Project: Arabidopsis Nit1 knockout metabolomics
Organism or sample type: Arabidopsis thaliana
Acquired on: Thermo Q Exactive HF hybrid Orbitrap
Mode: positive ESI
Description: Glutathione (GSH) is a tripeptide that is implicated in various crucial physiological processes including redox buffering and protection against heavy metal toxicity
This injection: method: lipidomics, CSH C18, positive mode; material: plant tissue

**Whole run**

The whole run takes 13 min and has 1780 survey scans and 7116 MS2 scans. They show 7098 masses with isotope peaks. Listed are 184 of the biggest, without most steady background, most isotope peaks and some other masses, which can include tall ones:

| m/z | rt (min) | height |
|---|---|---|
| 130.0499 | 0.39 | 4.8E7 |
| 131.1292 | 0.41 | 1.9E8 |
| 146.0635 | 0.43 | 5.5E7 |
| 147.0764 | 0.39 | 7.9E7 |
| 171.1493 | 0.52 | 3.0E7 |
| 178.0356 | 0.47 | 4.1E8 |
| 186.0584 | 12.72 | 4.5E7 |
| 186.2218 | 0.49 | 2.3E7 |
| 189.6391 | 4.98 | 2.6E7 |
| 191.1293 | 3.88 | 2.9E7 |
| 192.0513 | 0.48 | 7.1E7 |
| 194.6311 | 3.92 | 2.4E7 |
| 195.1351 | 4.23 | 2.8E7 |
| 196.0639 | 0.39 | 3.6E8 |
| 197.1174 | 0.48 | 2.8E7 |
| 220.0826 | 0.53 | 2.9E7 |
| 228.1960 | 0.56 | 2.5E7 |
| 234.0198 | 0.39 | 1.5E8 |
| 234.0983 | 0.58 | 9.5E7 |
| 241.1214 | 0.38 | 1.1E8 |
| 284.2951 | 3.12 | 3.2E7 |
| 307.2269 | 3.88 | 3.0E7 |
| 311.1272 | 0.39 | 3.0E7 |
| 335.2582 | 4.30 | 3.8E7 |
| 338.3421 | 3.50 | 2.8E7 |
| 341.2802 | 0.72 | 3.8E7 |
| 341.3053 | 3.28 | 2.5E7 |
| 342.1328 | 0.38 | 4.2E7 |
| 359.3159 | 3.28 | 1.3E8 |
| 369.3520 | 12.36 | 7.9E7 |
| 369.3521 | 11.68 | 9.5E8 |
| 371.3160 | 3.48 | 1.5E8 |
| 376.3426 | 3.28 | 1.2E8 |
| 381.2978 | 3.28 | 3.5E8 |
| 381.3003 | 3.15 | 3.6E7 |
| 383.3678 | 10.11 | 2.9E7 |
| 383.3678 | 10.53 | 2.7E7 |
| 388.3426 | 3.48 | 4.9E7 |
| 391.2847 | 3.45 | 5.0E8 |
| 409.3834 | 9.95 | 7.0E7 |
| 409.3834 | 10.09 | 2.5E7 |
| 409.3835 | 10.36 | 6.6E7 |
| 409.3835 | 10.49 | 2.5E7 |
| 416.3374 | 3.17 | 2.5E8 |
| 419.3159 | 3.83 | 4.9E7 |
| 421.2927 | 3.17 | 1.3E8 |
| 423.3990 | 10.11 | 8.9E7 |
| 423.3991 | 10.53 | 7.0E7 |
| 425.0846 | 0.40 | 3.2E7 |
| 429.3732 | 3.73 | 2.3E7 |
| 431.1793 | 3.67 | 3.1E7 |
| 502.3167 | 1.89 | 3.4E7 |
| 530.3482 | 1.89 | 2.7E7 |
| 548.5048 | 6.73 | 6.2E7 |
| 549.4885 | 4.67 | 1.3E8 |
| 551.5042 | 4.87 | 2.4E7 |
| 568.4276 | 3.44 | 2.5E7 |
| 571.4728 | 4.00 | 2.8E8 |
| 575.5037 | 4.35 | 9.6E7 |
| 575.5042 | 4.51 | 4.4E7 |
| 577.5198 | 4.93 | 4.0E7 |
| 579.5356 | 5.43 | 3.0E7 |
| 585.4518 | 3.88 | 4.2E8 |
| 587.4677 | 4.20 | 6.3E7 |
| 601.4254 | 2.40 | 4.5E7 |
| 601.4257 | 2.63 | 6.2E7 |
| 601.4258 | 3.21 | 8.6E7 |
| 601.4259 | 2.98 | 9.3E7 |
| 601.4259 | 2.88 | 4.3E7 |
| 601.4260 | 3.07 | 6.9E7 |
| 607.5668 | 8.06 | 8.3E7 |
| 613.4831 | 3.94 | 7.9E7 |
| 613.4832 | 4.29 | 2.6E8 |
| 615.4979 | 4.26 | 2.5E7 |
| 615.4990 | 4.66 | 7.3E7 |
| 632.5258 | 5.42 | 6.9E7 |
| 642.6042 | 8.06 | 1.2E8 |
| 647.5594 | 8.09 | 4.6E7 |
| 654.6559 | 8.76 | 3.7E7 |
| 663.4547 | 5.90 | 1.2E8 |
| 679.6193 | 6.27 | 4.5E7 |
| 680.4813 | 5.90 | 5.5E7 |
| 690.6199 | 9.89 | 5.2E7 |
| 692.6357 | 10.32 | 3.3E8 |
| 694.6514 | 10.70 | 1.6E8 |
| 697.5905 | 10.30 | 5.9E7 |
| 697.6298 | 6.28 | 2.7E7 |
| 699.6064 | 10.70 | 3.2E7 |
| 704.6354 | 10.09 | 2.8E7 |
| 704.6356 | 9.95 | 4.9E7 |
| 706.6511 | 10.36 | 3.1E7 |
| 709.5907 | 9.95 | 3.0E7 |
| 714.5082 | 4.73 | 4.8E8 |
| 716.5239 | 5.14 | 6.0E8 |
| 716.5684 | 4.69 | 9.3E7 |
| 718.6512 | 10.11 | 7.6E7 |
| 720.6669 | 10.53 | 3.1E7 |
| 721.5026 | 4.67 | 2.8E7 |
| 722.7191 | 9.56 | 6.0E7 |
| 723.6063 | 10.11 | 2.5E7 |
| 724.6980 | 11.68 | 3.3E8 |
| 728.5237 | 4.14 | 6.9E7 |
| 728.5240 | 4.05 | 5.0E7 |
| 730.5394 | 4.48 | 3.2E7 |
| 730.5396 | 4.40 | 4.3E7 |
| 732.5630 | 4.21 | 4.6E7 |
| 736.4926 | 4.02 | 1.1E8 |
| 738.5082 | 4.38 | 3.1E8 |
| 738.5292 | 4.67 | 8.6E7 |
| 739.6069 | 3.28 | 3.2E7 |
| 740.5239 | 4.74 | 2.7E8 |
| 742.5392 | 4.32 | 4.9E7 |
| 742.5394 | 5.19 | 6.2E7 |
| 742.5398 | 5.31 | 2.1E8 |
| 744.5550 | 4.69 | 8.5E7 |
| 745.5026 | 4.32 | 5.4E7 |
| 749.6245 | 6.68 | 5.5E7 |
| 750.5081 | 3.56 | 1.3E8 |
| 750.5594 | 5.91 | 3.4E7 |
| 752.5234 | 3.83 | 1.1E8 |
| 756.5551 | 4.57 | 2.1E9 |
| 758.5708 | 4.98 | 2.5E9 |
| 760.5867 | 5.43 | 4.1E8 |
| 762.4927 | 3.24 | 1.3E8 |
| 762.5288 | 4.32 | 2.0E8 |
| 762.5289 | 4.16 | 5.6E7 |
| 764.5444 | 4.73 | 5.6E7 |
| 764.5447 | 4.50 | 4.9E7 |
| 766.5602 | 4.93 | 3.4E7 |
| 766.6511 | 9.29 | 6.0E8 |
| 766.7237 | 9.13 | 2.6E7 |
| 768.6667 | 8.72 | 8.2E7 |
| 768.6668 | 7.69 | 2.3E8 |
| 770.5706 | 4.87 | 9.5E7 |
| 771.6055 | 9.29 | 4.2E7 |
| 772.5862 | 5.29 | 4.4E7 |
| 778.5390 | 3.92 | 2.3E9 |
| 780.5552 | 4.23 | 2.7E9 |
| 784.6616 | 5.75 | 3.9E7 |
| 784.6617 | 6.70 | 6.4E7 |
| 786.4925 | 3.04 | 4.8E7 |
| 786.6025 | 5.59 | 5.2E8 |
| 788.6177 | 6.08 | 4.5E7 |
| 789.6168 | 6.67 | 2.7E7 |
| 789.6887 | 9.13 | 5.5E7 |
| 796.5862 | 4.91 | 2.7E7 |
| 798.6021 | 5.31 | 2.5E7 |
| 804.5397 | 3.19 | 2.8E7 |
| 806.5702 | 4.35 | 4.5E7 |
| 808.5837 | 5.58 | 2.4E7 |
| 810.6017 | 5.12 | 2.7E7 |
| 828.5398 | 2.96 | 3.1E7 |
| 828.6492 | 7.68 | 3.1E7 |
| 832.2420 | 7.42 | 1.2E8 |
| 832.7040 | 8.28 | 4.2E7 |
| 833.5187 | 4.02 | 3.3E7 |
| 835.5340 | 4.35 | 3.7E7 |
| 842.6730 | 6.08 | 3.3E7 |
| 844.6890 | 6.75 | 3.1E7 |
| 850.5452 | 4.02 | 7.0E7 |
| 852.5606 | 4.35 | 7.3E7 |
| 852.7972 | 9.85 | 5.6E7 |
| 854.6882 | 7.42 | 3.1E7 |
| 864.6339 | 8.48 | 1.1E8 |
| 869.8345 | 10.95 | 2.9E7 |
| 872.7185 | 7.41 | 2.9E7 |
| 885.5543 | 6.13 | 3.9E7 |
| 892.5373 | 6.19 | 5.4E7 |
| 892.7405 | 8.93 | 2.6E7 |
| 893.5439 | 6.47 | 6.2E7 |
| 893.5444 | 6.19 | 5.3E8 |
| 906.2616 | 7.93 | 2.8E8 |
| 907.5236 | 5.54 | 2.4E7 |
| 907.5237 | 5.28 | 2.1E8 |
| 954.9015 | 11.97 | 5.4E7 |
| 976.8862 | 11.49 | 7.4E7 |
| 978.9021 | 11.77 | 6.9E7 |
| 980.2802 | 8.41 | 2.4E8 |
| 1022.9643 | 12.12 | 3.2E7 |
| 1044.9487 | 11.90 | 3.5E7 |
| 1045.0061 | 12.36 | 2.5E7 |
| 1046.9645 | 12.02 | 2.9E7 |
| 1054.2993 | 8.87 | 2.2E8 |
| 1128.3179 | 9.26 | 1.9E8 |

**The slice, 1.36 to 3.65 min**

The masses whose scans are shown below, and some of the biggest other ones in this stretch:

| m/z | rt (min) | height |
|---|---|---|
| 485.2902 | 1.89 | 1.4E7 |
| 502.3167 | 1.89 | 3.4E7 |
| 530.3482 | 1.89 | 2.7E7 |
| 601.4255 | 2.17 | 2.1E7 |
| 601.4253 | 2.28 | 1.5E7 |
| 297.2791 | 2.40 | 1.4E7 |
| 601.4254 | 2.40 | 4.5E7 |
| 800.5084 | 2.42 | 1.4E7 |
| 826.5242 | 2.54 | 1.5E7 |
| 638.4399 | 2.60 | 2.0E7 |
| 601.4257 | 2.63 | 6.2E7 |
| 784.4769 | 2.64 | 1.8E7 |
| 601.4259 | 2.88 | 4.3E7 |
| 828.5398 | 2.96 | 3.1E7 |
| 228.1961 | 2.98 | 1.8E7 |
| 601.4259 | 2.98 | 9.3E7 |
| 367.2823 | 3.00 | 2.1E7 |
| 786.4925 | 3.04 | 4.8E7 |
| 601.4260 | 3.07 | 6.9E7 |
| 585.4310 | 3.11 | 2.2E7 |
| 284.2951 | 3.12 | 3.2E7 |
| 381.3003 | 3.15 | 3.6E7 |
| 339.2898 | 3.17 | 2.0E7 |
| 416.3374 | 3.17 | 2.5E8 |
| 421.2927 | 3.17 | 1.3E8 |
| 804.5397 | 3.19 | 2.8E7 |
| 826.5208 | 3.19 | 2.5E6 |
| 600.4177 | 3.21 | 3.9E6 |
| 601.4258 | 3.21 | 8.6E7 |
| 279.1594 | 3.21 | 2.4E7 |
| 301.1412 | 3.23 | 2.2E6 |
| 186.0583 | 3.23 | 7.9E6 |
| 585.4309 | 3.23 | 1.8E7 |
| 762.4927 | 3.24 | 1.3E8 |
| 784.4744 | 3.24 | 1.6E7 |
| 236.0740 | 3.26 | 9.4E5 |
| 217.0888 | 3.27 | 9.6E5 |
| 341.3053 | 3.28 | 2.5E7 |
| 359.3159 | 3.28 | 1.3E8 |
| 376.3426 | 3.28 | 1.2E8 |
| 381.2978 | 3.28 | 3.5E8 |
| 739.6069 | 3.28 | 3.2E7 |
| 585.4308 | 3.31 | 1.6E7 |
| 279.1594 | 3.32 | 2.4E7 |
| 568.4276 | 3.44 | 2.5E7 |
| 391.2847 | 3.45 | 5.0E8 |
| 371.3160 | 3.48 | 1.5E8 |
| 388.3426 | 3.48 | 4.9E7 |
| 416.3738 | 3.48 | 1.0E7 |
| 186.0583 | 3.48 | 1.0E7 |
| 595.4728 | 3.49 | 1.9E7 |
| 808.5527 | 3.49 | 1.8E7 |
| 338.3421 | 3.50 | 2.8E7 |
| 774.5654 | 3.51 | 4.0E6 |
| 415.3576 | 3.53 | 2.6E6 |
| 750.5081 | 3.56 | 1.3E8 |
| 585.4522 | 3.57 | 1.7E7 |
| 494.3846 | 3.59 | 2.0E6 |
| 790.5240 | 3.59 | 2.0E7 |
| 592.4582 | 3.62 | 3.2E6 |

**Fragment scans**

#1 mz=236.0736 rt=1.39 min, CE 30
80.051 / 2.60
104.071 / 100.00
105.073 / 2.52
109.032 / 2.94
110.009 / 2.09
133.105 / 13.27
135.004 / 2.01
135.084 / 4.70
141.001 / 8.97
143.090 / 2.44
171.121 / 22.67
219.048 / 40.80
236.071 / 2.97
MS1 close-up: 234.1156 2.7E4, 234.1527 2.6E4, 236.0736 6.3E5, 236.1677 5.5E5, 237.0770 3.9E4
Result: Best ion formula, uncertain: C12H14NO2S+. Another ion of the same compound would help confirm this.
Peak assignments:
  m/z 219.048 C12H11O2S+
  m/z 141.001 C6H5O2S+

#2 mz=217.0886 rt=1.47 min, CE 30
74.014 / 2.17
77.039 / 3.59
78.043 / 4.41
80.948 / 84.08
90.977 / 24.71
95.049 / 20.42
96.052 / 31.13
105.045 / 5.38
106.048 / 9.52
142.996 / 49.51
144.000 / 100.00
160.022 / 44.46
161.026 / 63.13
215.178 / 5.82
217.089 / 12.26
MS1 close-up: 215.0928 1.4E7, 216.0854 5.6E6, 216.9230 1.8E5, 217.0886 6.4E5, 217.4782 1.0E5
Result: Losses from the precursor: C4H8 to 161.026. Fragments with one fitting formula: 95.049 C6H7O+. No confident formula. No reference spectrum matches.

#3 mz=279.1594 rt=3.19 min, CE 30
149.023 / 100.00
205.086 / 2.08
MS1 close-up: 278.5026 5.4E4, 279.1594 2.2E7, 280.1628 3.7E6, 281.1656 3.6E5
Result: [M+H]+ of C16H22O4; a weak lead is Dibutyl phthalate, CCCCOC(=O)c1ccccc1C(=O)OCCCC or something close to it.
Peak assignments:
  m/z 149.023 C8H5O3+
Chance of each structure for C16H22O4 [M+H]+:
  Dibutyl phthalate, CCCCOC(=O)c1ccccc1C(=O)OCCCC, p=0.48
  Diisobutyl phthalate, CC(C)COC(=O)c1ccccc1C(=O)OCC(C)C, p=0.07
  Octyl hydrogen phthalate, CCCCCCCCOC(=O)c1ccccc1C(=O)O, p=0.05
  MEHP, CCCCC(CC)COC(=O)c1ccccc1C(=O)O, p=0.04
  not listed, p=0.36

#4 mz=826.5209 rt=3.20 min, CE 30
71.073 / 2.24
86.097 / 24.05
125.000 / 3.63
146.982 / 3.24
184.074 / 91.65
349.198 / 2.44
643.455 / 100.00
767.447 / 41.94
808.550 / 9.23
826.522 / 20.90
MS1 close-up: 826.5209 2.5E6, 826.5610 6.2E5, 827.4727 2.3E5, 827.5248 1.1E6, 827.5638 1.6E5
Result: The ion is C42H78NNaO11P+.
Peak assignments:
  m/z 826.522 precursor
  m/z 767.447 C39H69NaO11P+
  m/z 86.097 C5H12N+

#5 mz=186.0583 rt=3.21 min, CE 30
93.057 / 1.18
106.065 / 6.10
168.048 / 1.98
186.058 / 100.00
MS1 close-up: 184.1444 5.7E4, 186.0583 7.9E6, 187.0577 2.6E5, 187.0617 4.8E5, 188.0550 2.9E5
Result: Best ion formula, uncertain: C8H12NO2S+. The call may need more than this one scan.
Peak assignments:
  m/z 186.058 precursor
  m/z 168.048 C8H10NOS+
  m/z 106.065 C7H8N+
  m/z 93.057 C6H7N+•

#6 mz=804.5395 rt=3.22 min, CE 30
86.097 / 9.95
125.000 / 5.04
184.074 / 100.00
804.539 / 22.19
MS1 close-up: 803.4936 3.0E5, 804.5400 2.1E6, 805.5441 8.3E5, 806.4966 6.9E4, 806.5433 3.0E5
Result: [M+H]+ of C42H78NO11P; a weak lead is CCCCCCCCCCCCCC(=O)OCC(COP(=O)([O-])OCC[N+](C)(C)C)OC(=O)CCCC=CCC1C(O)CC(O)C1C=CC(O)CCCCC or something close to it. Another ion of the same compound would help confirm this.
Peak assignments:
  m/z 804.539 precursor
  m/z 184.074 C5H15NO4P+
  m/z 125.000 C2H6O4P+
  m/z 86.097 C5H12N+

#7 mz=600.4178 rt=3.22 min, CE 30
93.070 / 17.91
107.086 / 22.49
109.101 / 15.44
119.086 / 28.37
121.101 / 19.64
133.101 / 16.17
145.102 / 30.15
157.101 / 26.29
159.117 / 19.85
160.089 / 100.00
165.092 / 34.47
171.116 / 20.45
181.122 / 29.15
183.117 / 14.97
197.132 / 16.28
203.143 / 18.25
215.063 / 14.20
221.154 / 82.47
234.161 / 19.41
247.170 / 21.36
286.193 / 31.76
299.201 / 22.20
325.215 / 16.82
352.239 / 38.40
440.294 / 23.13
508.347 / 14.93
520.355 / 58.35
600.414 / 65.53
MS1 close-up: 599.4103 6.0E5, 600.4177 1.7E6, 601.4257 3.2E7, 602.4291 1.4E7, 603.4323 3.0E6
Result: Fragments with one fitting formula: 165.092 C10H13O2+, 159.117 C12H15+, 157.101 C12H13+, 145.102 C11H13+, 133.101 C10H13+, 119.086 C9H11+, 109.101 C8H13+, 107.086 C8H11+, 93.070 C7H9+. No confident formula. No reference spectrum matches.

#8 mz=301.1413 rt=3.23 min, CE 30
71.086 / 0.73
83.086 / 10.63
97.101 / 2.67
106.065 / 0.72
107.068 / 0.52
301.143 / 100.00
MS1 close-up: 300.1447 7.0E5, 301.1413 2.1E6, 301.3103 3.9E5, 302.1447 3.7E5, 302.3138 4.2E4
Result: [M+Na]+ of C16H22O4; a weak lead is Dibutyl phthalate, CCCCOC(=O)c1ccccc1C(=O)OCCCC or something close to it. Class: Benzene and substituted derivatives. Another ion of the same compound would help confirm this.
Peak assignments:
  m/z 301.143 precursor
  m/z 97.101 C7H13+
  m/z 83.086 C6H11+
  m/z 71.086 C5H11+

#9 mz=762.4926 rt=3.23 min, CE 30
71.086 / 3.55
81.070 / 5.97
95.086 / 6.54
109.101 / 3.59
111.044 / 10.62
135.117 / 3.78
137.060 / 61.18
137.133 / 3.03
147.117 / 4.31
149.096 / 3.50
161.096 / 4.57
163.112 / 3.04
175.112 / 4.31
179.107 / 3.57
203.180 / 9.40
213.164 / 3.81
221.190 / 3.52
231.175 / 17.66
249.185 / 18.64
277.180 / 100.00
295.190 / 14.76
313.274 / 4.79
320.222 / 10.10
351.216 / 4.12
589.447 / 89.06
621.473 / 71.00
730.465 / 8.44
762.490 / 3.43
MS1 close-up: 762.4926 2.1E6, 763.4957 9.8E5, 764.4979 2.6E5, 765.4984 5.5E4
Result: [M+H]+ of C39H72NO11P; a weak lead is CCCCCCCCCCCCCC(=O)OCC(COP(=O)(O)OCCN)OC(=O)CCCC=CCC1C(O)CC(O)C1C=CC(O)CCCCC or something close to it. Another ion of the same compound would help confirm this.
Peak assignments:
  m/z 762.490 precursor
  m/z 730.465 C38H69NO10P+
  m/z 621.473 C37H65O7+
  m/z 589.447 C36H61O6+
  m/z 351.216 C20H31O5+
  m/z 320.222 C19H30NO3+
  m/z 313.274 C19H37O3+
  m/z 295.190 C17H27O4+
  m/z 277.180 C17H25O3+
  m/z 249.185 C16H25O2+
  m/z 231.175 C16H23O+
  m/z 203.180 C15H23+
  m/z 175.112 C12H15O+
  m/z 161.096 C11H13O+
  m/z 147.117 C11H15+
  m/z 137.060 C8H9O2+
  m/z 111.044 C6H7O2+
  m/z 95.086 C7H11+
  m/z 81.070 C6H9+

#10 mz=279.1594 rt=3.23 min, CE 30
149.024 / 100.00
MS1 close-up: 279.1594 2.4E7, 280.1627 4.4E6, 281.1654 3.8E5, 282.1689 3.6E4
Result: [M+H]+ of C16H22O4; a weak lead is Dibutyl phthalate, CCCCOC(=O)c1ccccc1C(=O)OCCCC or something close to it. Class: Benzene and substituted derivatives.
Peak assignments:
  m/z 149.024 C8H5O3+
Chance of each structure for C16H22O4 [M+H]+:
  Dibutyl phthalate, CCCCOC(=O)c1ccccc1C(=O)OCCCC, p=0.47
  Diisobutyl phthalate, CC(C)COC(=O)c1ccccc1C(=O)OCC(C)C, p=0.07
  Octyl hydrogen phthalate, CCCCCCCCOC(=O)c1ccccc1C(=O)O, p=0.06
  MEHP, CCCCC(CC)COC(=O)c1ccccc1C(=O)O, p=0.04
  not listed, p=0.36

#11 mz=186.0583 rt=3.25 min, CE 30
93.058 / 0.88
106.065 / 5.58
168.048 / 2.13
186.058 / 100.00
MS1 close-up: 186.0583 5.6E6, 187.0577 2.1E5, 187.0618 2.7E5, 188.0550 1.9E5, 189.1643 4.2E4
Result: Best ion formula, uncertain: C8H12NO2S+. The call may need more than this one scan.
Peak assignments:
  m/z 186.058 precursor
  m/z 168.048 C8H10NOS+
  m/z 106.065 C7H8N+
  m/z 93.058 C6H7N+•

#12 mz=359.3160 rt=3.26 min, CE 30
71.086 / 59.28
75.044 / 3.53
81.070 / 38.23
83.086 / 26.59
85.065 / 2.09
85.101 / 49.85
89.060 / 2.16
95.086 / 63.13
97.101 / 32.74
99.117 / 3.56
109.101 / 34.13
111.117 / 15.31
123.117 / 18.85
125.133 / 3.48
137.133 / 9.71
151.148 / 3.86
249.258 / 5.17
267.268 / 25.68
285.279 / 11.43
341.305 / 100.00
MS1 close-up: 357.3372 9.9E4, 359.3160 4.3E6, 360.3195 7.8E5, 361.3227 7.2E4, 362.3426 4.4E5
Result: C21H42O4, [M+H]+: MG 18:0 or an isomer (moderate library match). The spectrum gives chain length, not branching or attachment site.
Peak assignments:
  m/z 341.305 C21H41O3+
  m/z 285.279 C18H37O2+
  m/z 267.268 C18H35O+
  m/z 249.258 C18H33+
  m/z 151.148 C11H19+
  m/z 137.133 C10H17+
  m/z 125.133 C9H17+
  m/z 123.117 C9H15+
  m/z 111.117 C8H15+
  m/z 109.101 C8H13+
  m/z 99.117 C7H15+
  m/z 97.101 C7H13+
  m/z 95.086 C7H11+
  m/z 85.101 C6H13+
  m/z 85.065 C5H9O+
  m/z 83.086 C6H11+
  m/z 81.070 C6H9+
  m/z 75.044 C3H7O2+
  m/z 71.086 C5H11+

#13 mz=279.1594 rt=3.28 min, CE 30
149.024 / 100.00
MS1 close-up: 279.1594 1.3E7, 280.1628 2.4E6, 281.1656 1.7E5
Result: [M+H]+ of C16H22O4; a weak lead is Dibutyl phthalate, CCCCOC(=O)c1ccccc1C(=O)OCCCC or something close to it. Class: Benzene and substituted derivatives.
Peak assignments:
  m/z 149.024 C8H5O3+
Chance of each structure for C16H22O4 [M+H]+:
  Dibutyl phthalate, CCCCOC(=O)c1ccccc1C(=O)OCCCC, p=0.47
  Diisobutyl phthalate, CC(C)COC(=O)c1ccccc1C(=O)OCC(C)C, p=0.07
  Octyl hydrogen phthalate, CCCCCCCCOC(=O)c1ccccc1C(=O)O, p=0.06
  MEHP, CCCCC(CC)COC(=O)c1ccccc1C(=O)O, p=0.04
  not listed, p=0.36

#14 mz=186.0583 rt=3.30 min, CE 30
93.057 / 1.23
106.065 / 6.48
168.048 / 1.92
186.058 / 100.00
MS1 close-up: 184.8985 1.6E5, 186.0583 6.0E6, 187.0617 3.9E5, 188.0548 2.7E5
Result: Best ion formula, uncertain: C8H12NO2S+. The call may need more than this one scan.
Peak assignments:
  m/z 186.058 precursor
  m/z 168.048 C8H10NOS+
  m/z 106.065 C7H8N+
  m/z 93.057 C6H7N+•

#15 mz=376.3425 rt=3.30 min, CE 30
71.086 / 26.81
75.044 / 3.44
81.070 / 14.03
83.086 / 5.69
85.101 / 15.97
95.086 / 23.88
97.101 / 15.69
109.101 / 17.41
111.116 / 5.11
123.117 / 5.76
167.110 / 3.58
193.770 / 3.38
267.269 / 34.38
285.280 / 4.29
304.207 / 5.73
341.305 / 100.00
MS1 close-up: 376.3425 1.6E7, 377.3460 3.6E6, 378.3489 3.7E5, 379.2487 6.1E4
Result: Appears at about the same time as scan 12, and together they fit one molecule, C21H42O4, as [M+H]+ there and [M+NH4]+ here. Likely the lipid MG 18:0 (C21H42O4, [M+NH4]+).
Peak assignments:
  m/z 341.305 C21H41O3+
  m/z 267.269 C18H35O+
  m/z 123.117 C9H15+
  m/z 111.116 C8H15+
  m/z 109.101 C8H13+
  m/z 97.101 C7H13+
  m/z 95.086 C7H11+
  m/z 85.101 C6H13+
  m/z 83.086 C6H11+
  m/z 81.070 C6H9+
  m/z 71.086 C5H11+

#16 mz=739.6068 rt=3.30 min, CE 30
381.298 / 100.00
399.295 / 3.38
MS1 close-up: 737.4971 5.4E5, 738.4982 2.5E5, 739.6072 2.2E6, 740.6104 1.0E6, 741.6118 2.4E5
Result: Comes out with scan 15, and the two masses fit one molecule, C21H42O4, as [M+NH4]+ there and [2M+Na]+ here. A weak lead: MG 18:0, C21H42O4, [2M+Na]+. Another ion of the same compound would help confirm this.
Peak assignments:
  m/z 381.298 C21H42NaO4+

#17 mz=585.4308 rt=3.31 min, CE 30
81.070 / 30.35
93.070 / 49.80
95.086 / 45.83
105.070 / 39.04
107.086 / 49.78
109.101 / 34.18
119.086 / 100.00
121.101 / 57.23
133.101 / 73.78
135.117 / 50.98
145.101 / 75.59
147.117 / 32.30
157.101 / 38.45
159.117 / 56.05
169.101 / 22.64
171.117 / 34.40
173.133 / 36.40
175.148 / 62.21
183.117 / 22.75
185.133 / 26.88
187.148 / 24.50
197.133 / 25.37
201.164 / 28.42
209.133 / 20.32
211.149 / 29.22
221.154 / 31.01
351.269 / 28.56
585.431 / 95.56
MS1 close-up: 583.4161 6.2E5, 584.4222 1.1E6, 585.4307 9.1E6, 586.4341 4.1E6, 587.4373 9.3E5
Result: Ion C40H57O3+, likely [M+H]+ of C40H56O3; structure open.
Peak assignments:
  m/z 585.431 precursor
  m/z 351.269 C25H35O+
  m/z 221.154 C14H21O2+
  m/z 211.149 C16H19+
  m/z 209.133 C16H17+
  m/z 201.164 C15H21+
  m/z 197.133 C15H17+
  m/z 187.148 C14H19+
  m/z 185.133 C14H17+
  m/z 183.117 C14H15+
  m/z 175.148 C13H19+
  m/z 173.133 C13H17+
  m/z 171.117 C13H15+
  m/z 169.101 C13H13+
  m/z 159.117 C12H15+
  m/z 157.101 C12H13+
  m/z 147.117 C11H15+
  m/z 145.101 C11H13+
  m/z 135.117 C10H15+
  m/z 133.101 C10H13+
  m/z 119.086 C9H11+
  m/z 109.101 C8H13+
  m/z 107.086 C8H11+
  m/z 105.070 C8H9+
  m/z 95.086 C7H11+
  m/z 93.070 C7H9+
  m/z 81.070 C6H9+
Chance of each structure for C40H56O3 [M+H]+:
  Antheraxanthin, CC(C=CC=C(C)C=CC1=C(C)CC(O)CC1(C)C)=CC=CC=C(C)C=CC=C(C)C=CC12OC1(C)CC(O)CC2(C)C, p=0.24
  capsanthin, CC(C=CC=C(C)C=CC(=O)C1(C)CC(O)CC1(C)C)=CC=CC=C(C)C=CC=C(C)C=CC1=C(C)CC(O)CC1(C)C, p=0.21
  CC(=O)CCCC(C)(C)C(=O)C=CC(C)=CC=CC(C)=CC=CC=C(C)C=CC=C(C)C=CC12OC1(C)CCCC2(C)C, p=0.04
  not listed, p=0.51

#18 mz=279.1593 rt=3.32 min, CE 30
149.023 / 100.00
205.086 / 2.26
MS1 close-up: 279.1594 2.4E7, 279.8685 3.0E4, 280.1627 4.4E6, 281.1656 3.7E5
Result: [M+H]+ of C16H22O4; a weak lead is Dibutyl phthalate, CCCCOC(=O)c1ccccc1C(=O)OCCCC or something close to it.
Peak assignments:
  m/z 149.023 C8H5O3+
Chance of each structure for C16H22O4 [M+H]+:
  Dibutyl phthalate, CCCCOC(=O)c1ccccc1C(=O)OCCCC, p=0.48
  Diisobutyl phthalate, CC(C)COC(=O)c1ccccc1C(=O)OCC(C)C, p=0.08
  Octyl hydrogen phthalate, CCCCCCCCOC(=O)c1ccccc1C(=O)O, p=0.06
  MEHP, CCCCC(CC)COC(=O)c1ccccc1C(=O)O, p=0.04
  not listed, p=0.34

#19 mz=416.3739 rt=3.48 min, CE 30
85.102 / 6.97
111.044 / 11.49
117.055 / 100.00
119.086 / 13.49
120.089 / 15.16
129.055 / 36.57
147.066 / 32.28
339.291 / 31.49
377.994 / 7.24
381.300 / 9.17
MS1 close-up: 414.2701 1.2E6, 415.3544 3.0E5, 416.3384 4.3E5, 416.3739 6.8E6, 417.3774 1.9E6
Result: The ion is C24H50NO4+. Class: Glycerolipids.
Peak assignments:
  m/z 339.291 C21H39O3+
  m/z 147.066 C6H11O4+
  m/z 129.055 C6H9O3+
  m/z 119.086 C9H11+
  m/z 117.055 C5H9O3+
  m/z 111.044 C6H7O2+
  m/z 85.102 C6H13+

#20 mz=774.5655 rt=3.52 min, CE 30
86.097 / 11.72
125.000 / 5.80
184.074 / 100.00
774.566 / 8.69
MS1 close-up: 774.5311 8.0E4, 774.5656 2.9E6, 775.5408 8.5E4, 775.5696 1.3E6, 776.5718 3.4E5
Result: The ion is C42H81NO9P+. Class: Glycerophospholipids.
Peak assignments:
  m/z 774.566 precursor
  m/z 184.074 C5H15NO4P+
  m/z 125.000 C2H6O4P+
  m/z 86.097 C5H12N+

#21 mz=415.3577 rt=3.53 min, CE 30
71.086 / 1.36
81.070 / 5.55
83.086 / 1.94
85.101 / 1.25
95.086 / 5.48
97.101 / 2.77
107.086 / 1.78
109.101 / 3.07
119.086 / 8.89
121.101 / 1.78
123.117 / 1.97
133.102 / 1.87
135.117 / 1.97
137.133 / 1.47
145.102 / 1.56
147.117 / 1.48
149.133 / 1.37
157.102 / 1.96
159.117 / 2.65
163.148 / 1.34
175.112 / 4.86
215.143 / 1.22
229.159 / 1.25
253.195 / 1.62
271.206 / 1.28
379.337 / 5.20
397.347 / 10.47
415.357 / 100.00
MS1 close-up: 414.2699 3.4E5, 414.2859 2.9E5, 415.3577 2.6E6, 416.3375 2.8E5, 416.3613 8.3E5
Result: Ion C28H47O2+, likely [M+H]+ of C28H46O2; structure open. Class: Steroids and steroid derivatives.
Peak assignments:
  m/z 415.357 precursor
  m/z 397.347 C28H45O+
  m/z 379.337 C28H43+
  m/z 271.206 C19H27O+
  m/z 229.159 C16H21O+
  m/z 215.143 C15H19O+
  m/z 175.112 C12H15O+
  m/z 163.148 C12H19+
  m/z 159.117 C12H15+
  m/z 157.102 C12H13+
  m/z 149.133 C11H17+
  m/z 147.117 C11H15+
  m/z 145.102 C11H13+
  m/z 137.133 C10H17+
  m/z 135.117 C10H15+
  m/z 133.102 C10H13+
  m/z 123.117 C9H15+
  m/z 119.086 C9H11+
  m/z 109.101 C8H13+
  m/z 107.086 C8H11+
  m/z 97.101 C7H13+
  m/z 95.086 C7H11+
  m/z 85.101 C6H13+
  m/z 83.086 C6H11+
  m/z 81.070 C6H9+
  m/z 71.086 C5H11+
Chance of each structure for C28H46O2 [M+H]+:
  7-Ketocampesterol, CC(C)C(C)CCC(C)C1CCC2C3C(=O)C=C4CC(O)CCC4(C)C3CCC12C, p=0.12
  CC(C)C(C)CCC(C)C1CCC2C3C(C=O)=C4CC(O)CCC4(C)C3CCC12C, p=0.10
  5a-Campestan-3,6-dion, CC(C)C(C)CCC(C)C1CCC2C3CC(=O)C4CC(=O)CCC4(C)C3CCC12C, p=0.04
  CCC(CCCC1CCC2C3C(=O)C=C4CC(O)CCC4(C)C3CCC12C)C(C)C, p=0.04
  CC(CCCC(C)(C)C)C1CCC2C3C(=O)C=C4CC(O)CCC4(C)C3CCC12C, p=0.03
  not listed, p=0.67

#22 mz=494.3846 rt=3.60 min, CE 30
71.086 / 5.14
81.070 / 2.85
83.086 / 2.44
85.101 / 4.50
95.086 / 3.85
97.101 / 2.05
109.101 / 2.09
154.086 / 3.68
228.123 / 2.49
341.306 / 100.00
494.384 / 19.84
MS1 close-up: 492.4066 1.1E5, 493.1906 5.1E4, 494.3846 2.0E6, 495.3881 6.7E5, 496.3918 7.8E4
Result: Formula only (level 4): ion C29H52NO5+; adduct uncertain.
Peak assignments:
  m/z 494.384 precursor
  m/z 341.306 C21H41O3+
  m/z 85.101 C6H13+
  m/z 71.086 C5H11+

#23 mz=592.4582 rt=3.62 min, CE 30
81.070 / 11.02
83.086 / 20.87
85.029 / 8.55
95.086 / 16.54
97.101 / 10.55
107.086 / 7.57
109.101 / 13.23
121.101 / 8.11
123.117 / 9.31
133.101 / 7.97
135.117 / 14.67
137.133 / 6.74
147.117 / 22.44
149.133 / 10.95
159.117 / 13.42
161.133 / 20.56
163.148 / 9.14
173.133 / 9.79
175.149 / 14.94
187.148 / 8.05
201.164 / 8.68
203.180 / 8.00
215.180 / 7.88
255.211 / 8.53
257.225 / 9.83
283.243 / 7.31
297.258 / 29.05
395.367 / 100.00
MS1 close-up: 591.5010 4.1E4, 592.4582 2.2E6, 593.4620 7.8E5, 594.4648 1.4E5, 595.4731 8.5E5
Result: Formula C35H58O6, ion [M+NH4]+. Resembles Stigmasterol glucoside (CCC(C=CC(C)C1CCC2C3CC=C4CC(OC5OC(CO)C(O)C(O)C5O)CCC4(C)C3CCC12C)C(C)C) but not peak for peak; possibly an isomer.
Peak assignments:
  m/z 395.367 C29H47+
  m/z 297.258 C22H33+
  m/z 283.243 C21H31+
  m/z 255.211 C19H27+
  m/z 215.180 C16H23+
  m/z 203.180 C15H23+
  m/z 201.164 C15H21+
  m/z 187.148 C14H19+
  m/z 173.133 C13H17+
  m/z 163.148 C12H19+
  m/z 161.133 C12H17+
  m/z 159.117 C12H15+
  m/z 149.133 C11H17+
  m/z 147.117 C11H15+
  m/z 137.133 C10H17+
  m/z 135.117 C10H15+
  m/z 133.101 C10H13+
  m/z 123.117 C9H15+
  m/z 109.101 C8H13+
  m/z 107.086 C8H11+

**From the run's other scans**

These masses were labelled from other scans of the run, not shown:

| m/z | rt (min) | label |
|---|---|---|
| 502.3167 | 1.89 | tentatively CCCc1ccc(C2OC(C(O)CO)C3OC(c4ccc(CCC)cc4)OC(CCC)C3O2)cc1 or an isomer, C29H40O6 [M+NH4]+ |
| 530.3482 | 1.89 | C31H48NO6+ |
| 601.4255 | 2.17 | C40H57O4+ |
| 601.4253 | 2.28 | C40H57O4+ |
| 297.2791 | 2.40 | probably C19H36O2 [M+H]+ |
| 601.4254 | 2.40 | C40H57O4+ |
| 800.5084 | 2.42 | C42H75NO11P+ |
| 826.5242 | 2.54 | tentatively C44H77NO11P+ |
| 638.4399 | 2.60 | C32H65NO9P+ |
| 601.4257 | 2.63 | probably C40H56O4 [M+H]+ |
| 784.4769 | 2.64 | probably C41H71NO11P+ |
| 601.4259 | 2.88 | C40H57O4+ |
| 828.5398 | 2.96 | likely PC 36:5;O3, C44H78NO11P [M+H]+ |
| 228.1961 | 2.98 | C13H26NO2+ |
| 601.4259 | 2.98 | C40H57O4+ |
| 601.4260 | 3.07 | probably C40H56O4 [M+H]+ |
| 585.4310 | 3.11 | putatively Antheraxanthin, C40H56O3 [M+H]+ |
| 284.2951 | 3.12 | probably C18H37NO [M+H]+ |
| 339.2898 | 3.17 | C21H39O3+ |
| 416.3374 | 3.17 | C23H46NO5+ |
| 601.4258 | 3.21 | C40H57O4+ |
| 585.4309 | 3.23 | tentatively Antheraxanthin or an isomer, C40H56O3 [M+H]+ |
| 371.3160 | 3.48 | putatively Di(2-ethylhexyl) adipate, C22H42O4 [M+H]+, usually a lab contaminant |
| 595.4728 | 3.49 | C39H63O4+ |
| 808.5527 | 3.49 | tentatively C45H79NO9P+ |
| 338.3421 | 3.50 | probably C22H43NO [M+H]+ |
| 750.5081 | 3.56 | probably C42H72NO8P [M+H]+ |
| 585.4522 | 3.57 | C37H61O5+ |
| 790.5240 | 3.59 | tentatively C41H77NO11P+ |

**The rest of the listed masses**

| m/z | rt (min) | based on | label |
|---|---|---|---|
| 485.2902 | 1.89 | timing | probably [M+H]+ of the molecule that gives 502.3167 (C29H40O6) |
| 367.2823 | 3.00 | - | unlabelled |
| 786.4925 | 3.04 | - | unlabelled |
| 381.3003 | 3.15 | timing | probably [M+H-H2O]+ of the molecule that gives 416.3374 (C23H42O5) |
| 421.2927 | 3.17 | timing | probably [M+Na]+ of the molecule that gives 416.3374 (C23H42O5) |
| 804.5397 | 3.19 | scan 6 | tentatively CCCCCCCCCCCCCC(=O)OCC(COP(=O)([O-])OCC[N+](C)(C)C)OC(=O)CCCC=CCC1C(O)CC(O)C1C=CC(O)CCCCC or an isomer, C42H78NO11P [M+H]+ |
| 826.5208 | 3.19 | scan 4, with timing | probably [M+Na]+ of the molecule that gives 804.5397 (C42H78NO11P) |
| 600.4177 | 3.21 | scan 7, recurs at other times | unlabelled (perhaps background, or a peak's tail) |
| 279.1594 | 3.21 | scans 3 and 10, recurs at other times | tentatively Dibutyl phthalate or an isomer, C16H22O4 [M+H]+, usually a lab contaminant (perhaps background, or a peak's tail) |
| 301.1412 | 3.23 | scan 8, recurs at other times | tentatively Dibutyl phthalate or an isomer, C16H22O4 [M+Na]+, usually a lab contaminant (perhaps background, or a peak's tail) |
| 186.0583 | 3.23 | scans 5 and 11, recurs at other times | tentatively C8H12NO2S+ (perhaps background, or a peak's tail) |
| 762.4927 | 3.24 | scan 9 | tentatively CCCCCCCCCCCCCC(=O)OCC(COP(=O)(O)OCCN)OC(=O)CCCC=CCC1C(O)CC(O)C1C=CC(O)CCCCC or an isomer, C39H72NO11P [M+H]+ |
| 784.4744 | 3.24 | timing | probably [M+Na]+ of the molecule that gives 762.4927 (C39H72NO11P) |
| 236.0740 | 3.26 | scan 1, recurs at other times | tentatively C12H14NO2S+ (perhaps background, or a peak's tail) |
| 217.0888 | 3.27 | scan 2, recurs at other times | unlabelled (perhaps background, or a peak's tail) |
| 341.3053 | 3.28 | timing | probably [M+H-H2O]+ of the molecule that gives 376.3426 (likely MG 18:0) |
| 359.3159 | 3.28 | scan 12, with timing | probably [M+H]+ of the molecule that gives 376.3426 (likely MG 18:0) |
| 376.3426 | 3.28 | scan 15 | likely MG 18:0, C21H42O4 [M+NH4]+ |
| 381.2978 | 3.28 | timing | probably [M+Na]+ of the molecule that gives 376.3426 (likely MG 18:0) |
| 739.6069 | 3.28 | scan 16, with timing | probably [2M+Na]+ of the molecule that gives 376.3426 (likely MG 18:0) |
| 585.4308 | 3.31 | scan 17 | probably C40H56O3 [M+H]+ |
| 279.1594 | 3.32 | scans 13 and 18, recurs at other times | tentatively Dibutyl phthalate or an isomer, C16H22O4 [M+H]+, usually a lab contaminant (perhaps background, or a peak's tail) |
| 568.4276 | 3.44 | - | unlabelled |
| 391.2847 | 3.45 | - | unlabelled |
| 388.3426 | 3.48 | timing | probably [M+NH4]+ of the molecule that gives 371.3160 (putatively Di(2-ethylhexyl) adipate), usually a lab contaminant |
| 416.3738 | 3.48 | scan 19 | C24H50NO4+ |
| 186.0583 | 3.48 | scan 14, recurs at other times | tentatively C8H12NO2S+ (perhaps background, or a peak's tail) |
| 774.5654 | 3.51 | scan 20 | C42H81NO9P+ |
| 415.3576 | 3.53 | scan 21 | probably C28H46O2 [M+H]+ |
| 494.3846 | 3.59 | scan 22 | C29H52NO5+ |
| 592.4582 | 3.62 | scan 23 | tentatively Stigmasterol glucoside or an isomer, C35H58O6 [M+NH4]+ |

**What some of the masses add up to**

- At 1.89 min, 2 masses probably come from one molecule, tentatively CCCc1ccc(C2OC(C(O)CO)C3OC(c4ccc(CCC)cc4)OC(CCC)C3O2)cc1 or an isomer (C29H40O6): 502.3167 [M+NH4]+ and 485.2902 [M+H]+.
- At 3.17 min, 3 masses probably come from one molecule, C23H42O5: 416.3374 [M+NH4]+, 421.2927 [M+Na]+ and 381.3003 [M+H-H2O]+.
- At 3.19 min, 2 masses probably come from one molecule, tentatively CCCCCCCCCCCCCC(=O)OCC(COP(=O)([O-])OCC[N+](C)(C)C)OC(=O)CCCC=CCC1C(O)CC(O)C1C=CC(O)CCCCC or an isomer (C42H78NO11P): 804.5397 [M+H]+ and 826.5208 [M+Na]+.
- At 3.24 min, 2 masses probably come from one molecule, tentatively CCCCCCCCCCCCCC(=O)OCC(COP(=O)(O)OCCN)OC(=O)CCCC=CCC1C(O)CC(O)C1C=CC(O)CCCCC or an isomer (C39H72NO11P): 762.4927 [M+H]+ and 784.4744 [M+Na]+.
- At 3.28 min, 5 masses probably come from one molecule, likely MG 18:0 (C21H42O4): 376.3426 [M+NH4]+, 359.3159 [M+H]+, 381.2978 [M+Na]+, 341.3053 [M+H-H2O]+ and 739.6069 [2M+Na]+.
- At 3.48 min, 2 masses probably come from one molecule, putatively Di(2-ethylhexyl) adipate (C22H42O4), usually a lab contaminant: 371.3160 [M+H]+ and 388.3426 [M+NH4]+.